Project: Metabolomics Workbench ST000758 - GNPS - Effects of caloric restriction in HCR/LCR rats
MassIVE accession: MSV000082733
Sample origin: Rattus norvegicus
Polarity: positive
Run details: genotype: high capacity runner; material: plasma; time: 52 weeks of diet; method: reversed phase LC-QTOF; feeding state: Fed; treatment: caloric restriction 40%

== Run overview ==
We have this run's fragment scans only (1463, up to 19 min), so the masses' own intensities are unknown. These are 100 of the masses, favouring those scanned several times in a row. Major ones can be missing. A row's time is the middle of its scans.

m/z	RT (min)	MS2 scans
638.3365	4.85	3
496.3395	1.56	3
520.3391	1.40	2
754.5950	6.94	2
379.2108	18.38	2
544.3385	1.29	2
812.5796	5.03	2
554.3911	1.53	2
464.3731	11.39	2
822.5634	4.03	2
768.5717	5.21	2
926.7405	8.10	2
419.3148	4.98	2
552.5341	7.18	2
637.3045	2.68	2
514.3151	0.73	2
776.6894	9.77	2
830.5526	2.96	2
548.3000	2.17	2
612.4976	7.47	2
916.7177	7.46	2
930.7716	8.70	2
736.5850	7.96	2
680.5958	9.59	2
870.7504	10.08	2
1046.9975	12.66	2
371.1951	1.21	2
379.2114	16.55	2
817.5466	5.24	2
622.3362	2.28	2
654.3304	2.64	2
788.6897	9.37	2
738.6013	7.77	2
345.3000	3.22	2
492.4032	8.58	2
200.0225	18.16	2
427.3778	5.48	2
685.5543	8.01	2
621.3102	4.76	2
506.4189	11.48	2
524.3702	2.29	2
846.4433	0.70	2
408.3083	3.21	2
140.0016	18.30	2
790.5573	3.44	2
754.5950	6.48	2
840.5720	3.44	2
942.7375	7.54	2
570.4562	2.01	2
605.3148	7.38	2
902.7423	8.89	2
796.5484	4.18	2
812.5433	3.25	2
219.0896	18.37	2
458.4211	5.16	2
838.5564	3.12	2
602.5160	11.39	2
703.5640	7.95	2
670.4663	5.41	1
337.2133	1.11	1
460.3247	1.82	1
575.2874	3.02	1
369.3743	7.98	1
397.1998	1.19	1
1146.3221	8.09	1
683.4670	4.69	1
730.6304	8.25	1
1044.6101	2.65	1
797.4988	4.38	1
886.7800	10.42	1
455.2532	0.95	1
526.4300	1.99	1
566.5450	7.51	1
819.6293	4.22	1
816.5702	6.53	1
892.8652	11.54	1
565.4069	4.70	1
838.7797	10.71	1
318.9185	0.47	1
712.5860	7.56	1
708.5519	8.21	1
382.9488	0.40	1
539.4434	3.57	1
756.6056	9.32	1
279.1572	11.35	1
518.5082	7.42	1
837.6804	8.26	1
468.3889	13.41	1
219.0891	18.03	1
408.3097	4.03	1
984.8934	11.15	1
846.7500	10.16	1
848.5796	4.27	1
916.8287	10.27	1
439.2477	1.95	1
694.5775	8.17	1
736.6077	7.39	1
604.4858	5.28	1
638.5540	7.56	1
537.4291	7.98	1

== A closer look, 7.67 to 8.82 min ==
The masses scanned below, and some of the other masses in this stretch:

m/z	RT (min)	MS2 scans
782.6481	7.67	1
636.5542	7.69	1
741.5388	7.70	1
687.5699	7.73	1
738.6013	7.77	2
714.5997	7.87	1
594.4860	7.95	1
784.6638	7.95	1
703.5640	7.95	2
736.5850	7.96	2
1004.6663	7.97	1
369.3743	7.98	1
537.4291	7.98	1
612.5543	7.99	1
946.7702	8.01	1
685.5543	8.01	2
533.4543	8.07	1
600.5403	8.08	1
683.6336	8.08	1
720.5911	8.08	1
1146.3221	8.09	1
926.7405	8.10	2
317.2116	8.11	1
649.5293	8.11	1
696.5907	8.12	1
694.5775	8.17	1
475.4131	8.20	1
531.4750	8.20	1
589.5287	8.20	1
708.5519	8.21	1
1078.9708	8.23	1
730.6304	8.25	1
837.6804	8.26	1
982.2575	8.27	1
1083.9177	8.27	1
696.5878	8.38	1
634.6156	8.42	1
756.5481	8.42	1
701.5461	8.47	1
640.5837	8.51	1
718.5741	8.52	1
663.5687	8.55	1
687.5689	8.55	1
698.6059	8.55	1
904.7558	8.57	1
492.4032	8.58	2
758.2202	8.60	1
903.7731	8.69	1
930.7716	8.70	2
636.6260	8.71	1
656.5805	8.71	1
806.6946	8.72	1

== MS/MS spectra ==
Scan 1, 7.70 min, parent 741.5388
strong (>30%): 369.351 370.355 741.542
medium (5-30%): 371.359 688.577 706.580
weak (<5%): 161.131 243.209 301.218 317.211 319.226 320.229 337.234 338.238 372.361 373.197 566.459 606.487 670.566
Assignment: C47H74NaO5+; most likely C47H74O5 as [M+Na]+. No structure assigned. Confidence 0.86. Class: Steroids and steroid derivatives. This ion alone may not settle the call.
Peak assignments:
  741.542 C47H74NaO5+ (precursor)
  337.234 C18H34NaO4+
  301.218 C20H29O2+

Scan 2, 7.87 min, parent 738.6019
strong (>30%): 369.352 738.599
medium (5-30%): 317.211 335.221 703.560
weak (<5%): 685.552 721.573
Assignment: [M+NH4]+ of C47H76O5; a weak lead is CCCCCC(O)C=CC1C(O)CC(=O)C1CC=CCCCC(=O)OC1CCC2(C)C(=CCC3C2CCC2(C)C(C(C)CCCC(C)C)CCC32)C1 or something close to it. Confidence 0.51.
Peak assignments:
  738.599 C47H80NO5+ (precursor)
  685.552 C47H73O3+
  369.352 C27H45+
  335.221 C20H31O4+
  317.211 C20H29O3+
Chance of each structure for C47H76O5 [M+NH4]+:
  CCCCCC(O)C=CC1C(O)CC(=O)C1CC=CCCCC(=O)OC1CCC2(C)C(=CCC3C2CCC2(C)C(C(C)CCCC(C)C)CCC32)C1 0.30
  something else 0.70

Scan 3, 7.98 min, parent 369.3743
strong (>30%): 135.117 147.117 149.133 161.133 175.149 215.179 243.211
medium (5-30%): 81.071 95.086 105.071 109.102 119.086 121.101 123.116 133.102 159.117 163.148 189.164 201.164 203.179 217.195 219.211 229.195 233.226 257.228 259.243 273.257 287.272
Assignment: Small ions: 163.148 C12H19+, 161.133 C12H17+, 159.117 C12H15+, 149.133 C11H17+, 147.117 C11H15+, 135.117 C10H15+, 133.102 C10H13+, 121.101 C9H13+, 119.086 C9H11+, 109.102 C8H13+, 105.071 C8H9+, 95.086 C7H11+, 81.071 C6H9+. Tentative formulas, best first: C24H49O2+ 0.23.

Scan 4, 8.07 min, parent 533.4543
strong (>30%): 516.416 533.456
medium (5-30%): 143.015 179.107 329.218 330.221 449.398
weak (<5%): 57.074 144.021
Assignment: Tentative formulas, best first: C34H61O4+ 0.45.

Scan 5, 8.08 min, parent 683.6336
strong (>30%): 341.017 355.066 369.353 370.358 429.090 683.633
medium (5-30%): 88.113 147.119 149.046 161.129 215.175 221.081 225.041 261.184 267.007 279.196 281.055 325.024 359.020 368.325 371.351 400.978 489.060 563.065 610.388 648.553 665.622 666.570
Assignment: Tentative composition C46H83O3+.

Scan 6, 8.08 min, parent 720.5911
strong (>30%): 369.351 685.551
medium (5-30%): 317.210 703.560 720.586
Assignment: [M+NH4]+ of C47H74O4; best candidate, uncertain: CCCCCC(O)C=CC1C(=O)C=CC1CC=CCCCC(=O)OC1CCC2(C)C(=CCC3C2CCC2(C)C(C(C)CCCC(C)C)CCC32)C1. Confidence 0.60. Class: Steroids and steroid derivatives.
Peak assignments:
  720.586 C47H78NO4+ (precursor)
  685.551 C47H73O3+
  369.351 C27H45+
  317.210 C20H29O3+
Chance of each structure for C47H74O4 [M+NH4]+:
  CCCCCC(O)C=CC1C(=O)C=CC1CC=CCCCC(=O)OC1CCC2(C)C(=CCC3C2CCC2(C)C(C(C)CCCC(C)C)CCC32)C1 0.60
  something else 0.40

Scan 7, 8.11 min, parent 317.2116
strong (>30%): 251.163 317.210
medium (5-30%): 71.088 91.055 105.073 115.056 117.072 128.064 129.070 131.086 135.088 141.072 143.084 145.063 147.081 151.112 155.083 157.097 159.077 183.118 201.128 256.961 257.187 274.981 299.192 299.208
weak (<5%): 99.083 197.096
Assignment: Tentative composition C20H29O3+.

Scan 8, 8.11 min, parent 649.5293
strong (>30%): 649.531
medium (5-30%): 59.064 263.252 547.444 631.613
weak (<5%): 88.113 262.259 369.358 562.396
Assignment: Tentative composition C42H69N2O3+. This ion alone may not settle the call.

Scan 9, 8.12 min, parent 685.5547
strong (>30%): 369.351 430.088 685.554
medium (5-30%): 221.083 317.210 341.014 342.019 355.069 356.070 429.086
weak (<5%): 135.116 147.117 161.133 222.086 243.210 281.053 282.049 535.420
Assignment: Appears at about the same time as scan 6, and together they fit one molecule, C47H74O4, as [M+NH4]+ there and [M+H-H2O]+ here. That would make the ion C47H73O3+.
Peak assignments:
  685.554 C47H73O3+ (precursor)
  535.420 C36H55O3+
  369.351 C27H45+
  317.210 C20H29O3+

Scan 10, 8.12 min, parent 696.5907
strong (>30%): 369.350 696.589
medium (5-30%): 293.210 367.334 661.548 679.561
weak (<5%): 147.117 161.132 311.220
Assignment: C45H78NO4+; most likely C45H74O4 as [M+NH4]+. No structure assigned. Confidence 0.97. Class: Steroids and steroid derivatives.
Peak assignments:
  696.589 C45H78NO4+ (precursor)
  369.350 C27H45+
  367.334 C27H43+
  311.220 C18H31O4+
  293.210 C18H29O3+

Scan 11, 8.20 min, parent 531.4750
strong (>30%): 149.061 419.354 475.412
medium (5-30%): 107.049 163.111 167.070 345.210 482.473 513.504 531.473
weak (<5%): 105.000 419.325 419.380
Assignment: Likely Irganox 1076, CCCCCCCCCCCCCCCCCCOC(=O)CCc1cc(C(C)(C)C)c(O)c(C(C)(C)C)c1 or a close isomer (C35H62O3, [M+H]+). Confidence 0.76. Class: Fatty Acyls.
Peak assignments:
  531.473 C35H63O3+ (precursor)
  475.412 C31H55O3+
  419.354 C27H47O3+
  167.070 C9H11O3+
  163.111 C11H15O+
  149.061 C9H9O2+
  107.049 C7H7O+

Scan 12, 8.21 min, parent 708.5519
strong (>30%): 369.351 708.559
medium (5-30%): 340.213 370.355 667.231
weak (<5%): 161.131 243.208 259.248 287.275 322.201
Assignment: Tentative composition C45H74NO5+. Confidence 0.80.
Peak assignments:
  708.559 C45H74NO5+ (precursor)
  369.351 C27H45+
  340.213 C18H30NO5+
  322.201 C18H28NO4+

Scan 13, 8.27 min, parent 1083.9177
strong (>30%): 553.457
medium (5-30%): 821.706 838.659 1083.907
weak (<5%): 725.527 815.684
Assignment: Comes out with scan 11, and the two masses fit one molecule, C35H62O3, as [M+H]+ there and [2M+Na]+ here. The ion is then C70H124NaO6+.

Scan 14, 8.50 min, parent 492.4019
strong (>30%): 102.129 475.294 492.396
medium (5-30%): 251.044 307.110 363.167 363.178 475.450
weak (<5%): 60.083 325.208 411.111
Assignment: Tentative composition C30H54NO4+. This scan alone may not settle the call. Confidence 0.80.

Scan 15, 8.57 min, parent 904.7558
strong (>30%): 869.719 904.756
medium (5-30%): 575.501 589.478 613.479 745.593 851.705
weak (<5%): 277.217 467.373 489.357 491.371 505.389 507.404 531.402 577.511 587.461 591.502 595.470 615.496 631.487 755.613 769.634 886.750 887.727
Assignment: C55H102NO8+; most likely C55H98O8 as [M+NH4]+. No structure assigned. Confidence 0.98. Class: Glycerolipids.
Peak assignments:
  904.756 C55H102NO8+ (precursor)
  886.750 C55H100NO7+
  869.719 C55H97O7+
  745.593 C46H81O7+
  615.496 C39H67O5+
  589.478 C37H65O5+
  575.501 C37H67O4+
  531.402 C33H55O5+
  507.404 C31H55O5+
  505.389 C31H53O5+
  489.357 C30H49O5+
  467.373 C28H51O5+
  277.217 C18H29O2+

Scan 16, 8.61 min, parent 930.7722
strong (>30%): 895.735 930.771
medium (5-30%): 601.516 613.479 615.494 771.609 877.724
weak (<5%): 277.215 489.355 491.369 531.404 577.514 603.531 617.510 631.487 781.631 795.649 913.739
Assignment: C57H104NO8+; most likely C57H100O8 as [M+NH4]+. No structure assigned. Confidence 0.94. Class: Glycerolipids.
Peak assignments:
  930.771 C57H104NO8+ (precursor)
  895.735 C57H99O7+
  877.724 C57H97O6+
  771.609 C48H83O7+
  615.494 C39H67O5+
  613.479 C39H65O5+
  601.516 C39H69O4+
  277.215 C18H29O2+

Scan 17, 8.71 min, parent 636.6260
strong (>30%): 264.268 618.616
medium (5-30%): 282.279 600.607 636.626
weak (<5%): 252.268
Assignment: ceramide; Cer 18:1;O2/23:0; C41H81NO3; [M+H]+.
Peak assignments:
  636.626 C41H82NO3+ (precursor)
  618.616 C41H80NO2+
  600.607 C41H78NO+
  282.279 C18H36NO+
  264.268 C18H34N+
  252.268 C17H34N+

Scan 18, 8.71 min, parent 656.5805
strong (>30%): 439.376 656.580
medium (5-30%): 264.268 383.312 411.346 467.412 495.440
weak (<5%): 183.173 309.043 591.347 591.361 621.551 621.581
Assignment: [M+NH4]+ of TG 36:0, C39H74O6 (rule-based lipid annotation).
Peak assignments:
  656.580 C39H78NO6+ (precursor)
  621.551 C39H73O5+
  495.440 C31H59O4+
  467.412 C29H55O4+
  439.376 C27H51O4+
  411.346 C25H47O4+
  264.268 C18H34N+
  183.173 C12H23O+

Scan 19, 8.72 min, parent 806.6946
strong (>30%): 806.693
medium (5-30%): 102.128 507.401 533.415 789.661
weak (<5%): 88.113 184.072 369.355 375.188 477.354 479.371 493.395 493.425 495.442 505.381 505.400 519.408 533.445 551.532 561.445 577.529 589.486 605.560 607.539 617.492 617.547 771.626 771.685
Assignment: Small ions: 102.128 C6H16N+, 88.113 C5H14N+.

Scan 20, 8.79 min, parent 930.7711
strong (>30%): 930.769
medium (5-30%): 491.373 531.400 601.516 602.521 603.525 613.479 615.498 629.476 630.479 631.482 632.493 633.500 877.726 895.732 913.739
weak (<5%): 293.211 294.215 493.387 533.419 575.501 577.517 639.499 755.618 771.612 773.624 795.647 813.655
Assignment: Ion formula C57H104NO8+; adduct and structure open. Confidence 0.92. Class: Glycerolipids.
Peak assignments:
  930.769 C57H104NO8+ (precursor)
  895.732 C57H99O7+
  877.726 C57H97O6+
  813.655 C51H89O7+
  773.624 C48H85O7+
  771.612 C48H83O7+
  755.618 C48H83O6+
  632.493 C38H66NO6+
  630.479 C38H64NO6+
  629.476 C39H65O6+
  615.498 C39H67O5+
  613.479 C39H65O5+
  601.516 C39H69O4+
  577.517 C37H69O4+
  575.501 C37H67O4+
  533.419 C33H57O5+
  491.373 C30H51O5+
  293.211 C18H29O3+

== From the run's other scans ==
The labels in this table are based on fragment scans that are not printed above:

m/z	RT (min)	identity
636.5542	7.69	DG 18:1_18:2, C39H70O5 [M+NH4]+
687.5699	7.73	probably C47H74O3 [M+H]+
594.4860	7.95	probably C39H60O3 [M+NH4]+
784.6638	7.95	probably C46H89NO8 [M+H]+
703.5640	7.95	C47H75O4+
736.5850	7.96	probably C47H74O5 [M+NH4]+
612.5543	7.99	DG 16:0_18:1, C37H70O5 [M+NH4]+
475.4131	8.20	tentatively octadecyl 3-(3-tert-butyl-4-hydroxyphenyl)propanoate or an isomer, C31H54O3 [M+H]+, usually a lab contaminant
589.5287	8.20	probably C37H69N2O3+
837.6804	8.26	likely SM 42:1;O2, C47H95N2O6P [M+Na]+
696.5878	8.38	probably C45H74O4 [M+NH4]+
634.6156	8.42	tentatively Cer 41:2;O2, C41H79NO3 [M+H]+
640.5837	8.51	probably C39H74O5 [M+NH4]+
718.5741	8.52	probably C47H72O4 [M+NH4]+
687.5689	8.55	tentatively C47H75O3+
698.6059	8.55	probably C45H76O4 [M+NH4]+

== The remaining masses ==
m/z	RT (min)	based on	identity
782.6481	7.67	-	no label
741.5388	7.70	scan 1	probably C47H74O5 [M+Na]+
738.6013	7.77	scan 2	tentatively CCCCCC(O)C=CC1C(O)CC(=O)C1CC=CCCCC(=O)OC1CCC2(C)C(=CCC3C2CCC2(C)C(C(C)CCCC(C)C)CCC32)C1 or an isomer, C47H76O5 [M+NH4]+
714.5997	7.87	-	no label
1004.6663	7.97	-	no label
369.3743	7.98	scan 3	no label
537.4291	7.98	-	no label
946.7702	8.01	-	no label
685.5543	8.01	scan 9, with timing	probably [M+H-H2O]+ of the molecule that gives 720.5911 (C47H74O4)
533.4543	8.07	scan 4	no label
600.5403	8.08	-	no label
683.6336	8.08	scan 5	tentatively C46H83O3+
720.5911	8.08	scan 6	tentatively CCCCCC(O)C=CC1C(=O)C=CC1CC=CCCCC(=O)OC1CCC2(C)C(=CCC3C2CCC2(C)C(C(C)CCCC(C)C)CCC32)C1, C47H74O4 [M+NH4]+
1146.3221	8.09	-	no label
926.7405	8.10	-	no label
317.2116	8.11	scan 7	tentatively C20H29O3+
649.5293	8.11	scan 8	tentatively C42H69N2O3+
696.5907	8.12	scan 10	probably C45H74O4 [M+NH4]+
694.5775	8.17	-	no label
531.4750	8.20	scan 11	likely Irganox 1076 or an isomer, C35H62O3 [M+H]+, usually a lab contaminant
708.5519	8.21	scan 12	tentatively C45H74NO5+
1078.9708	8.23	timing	probably [2M+NH4]+ of the molecule that gives 531.4750 (likely Irganox 1076 or an isomer), usually a lab contaminant
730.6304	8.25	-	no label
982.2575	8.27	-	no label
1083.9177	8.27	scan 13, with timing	probably [2M+Na]+ of the molecule that gives 531.4750 (likely Irganox 1076 or an isomer), usually a lab contaminant
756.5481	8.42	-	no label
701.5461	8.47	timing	probably [M+H]+ of the molecule that gives 718.5741 (C47H72O4)
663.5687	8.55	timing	probably [M+H-H2O]+ of the molecule that gives 698.6059 (C45H76O4)
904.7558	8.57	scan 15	probably C55H98O8 [M+NH4]+
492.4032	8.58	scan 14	tentatively C30H54NO4+
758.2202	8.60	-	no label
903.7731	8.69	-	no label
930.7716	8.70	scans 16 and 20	probably C57H100O8 [M+NH4]+
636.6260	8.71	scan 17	Cer 18:1;O2/23:0, C41H81NO3 [M+H]+
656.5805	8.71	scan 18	TG 36:0, C39H74O6 [M+NH4]+
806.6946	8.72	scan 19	no label

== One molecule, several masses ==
- At 8.08 min, 2 masses probably come from one molecule, tentatively CCCCCC(O)C=CC1C(=O)C=CC1CC=CCCCC(=O)OC1CCC2(C)C(=CCC3C2CCC2(C)C(C(C)CCCC(C)C)CCC32)C1 (C47H74O4): 720.5911 [M+NH4]+ and 685.5543 [M+H-H2O]+.
- At 8.20 min, 3 masses probably come from one molecule, likely Irganox 1076 or an isomer (C35H62O3), usually a lab contaminant: 531.4750 [M+H]+, 1083.9177 [2M+Na]+ and 1078.9708 [2M+NH4]+.
- At 8.52 min, 2 masses probably come from one molecule, C47H72O4: 718.5741 [M+NH4]+ and 701.5461 [M+H]+.
- At 8.55 min, 2 masses probably come from one molecule, C45H76O4: 698.6059 [M+NH4]+ and 663.5687 [M+H-H2O]+.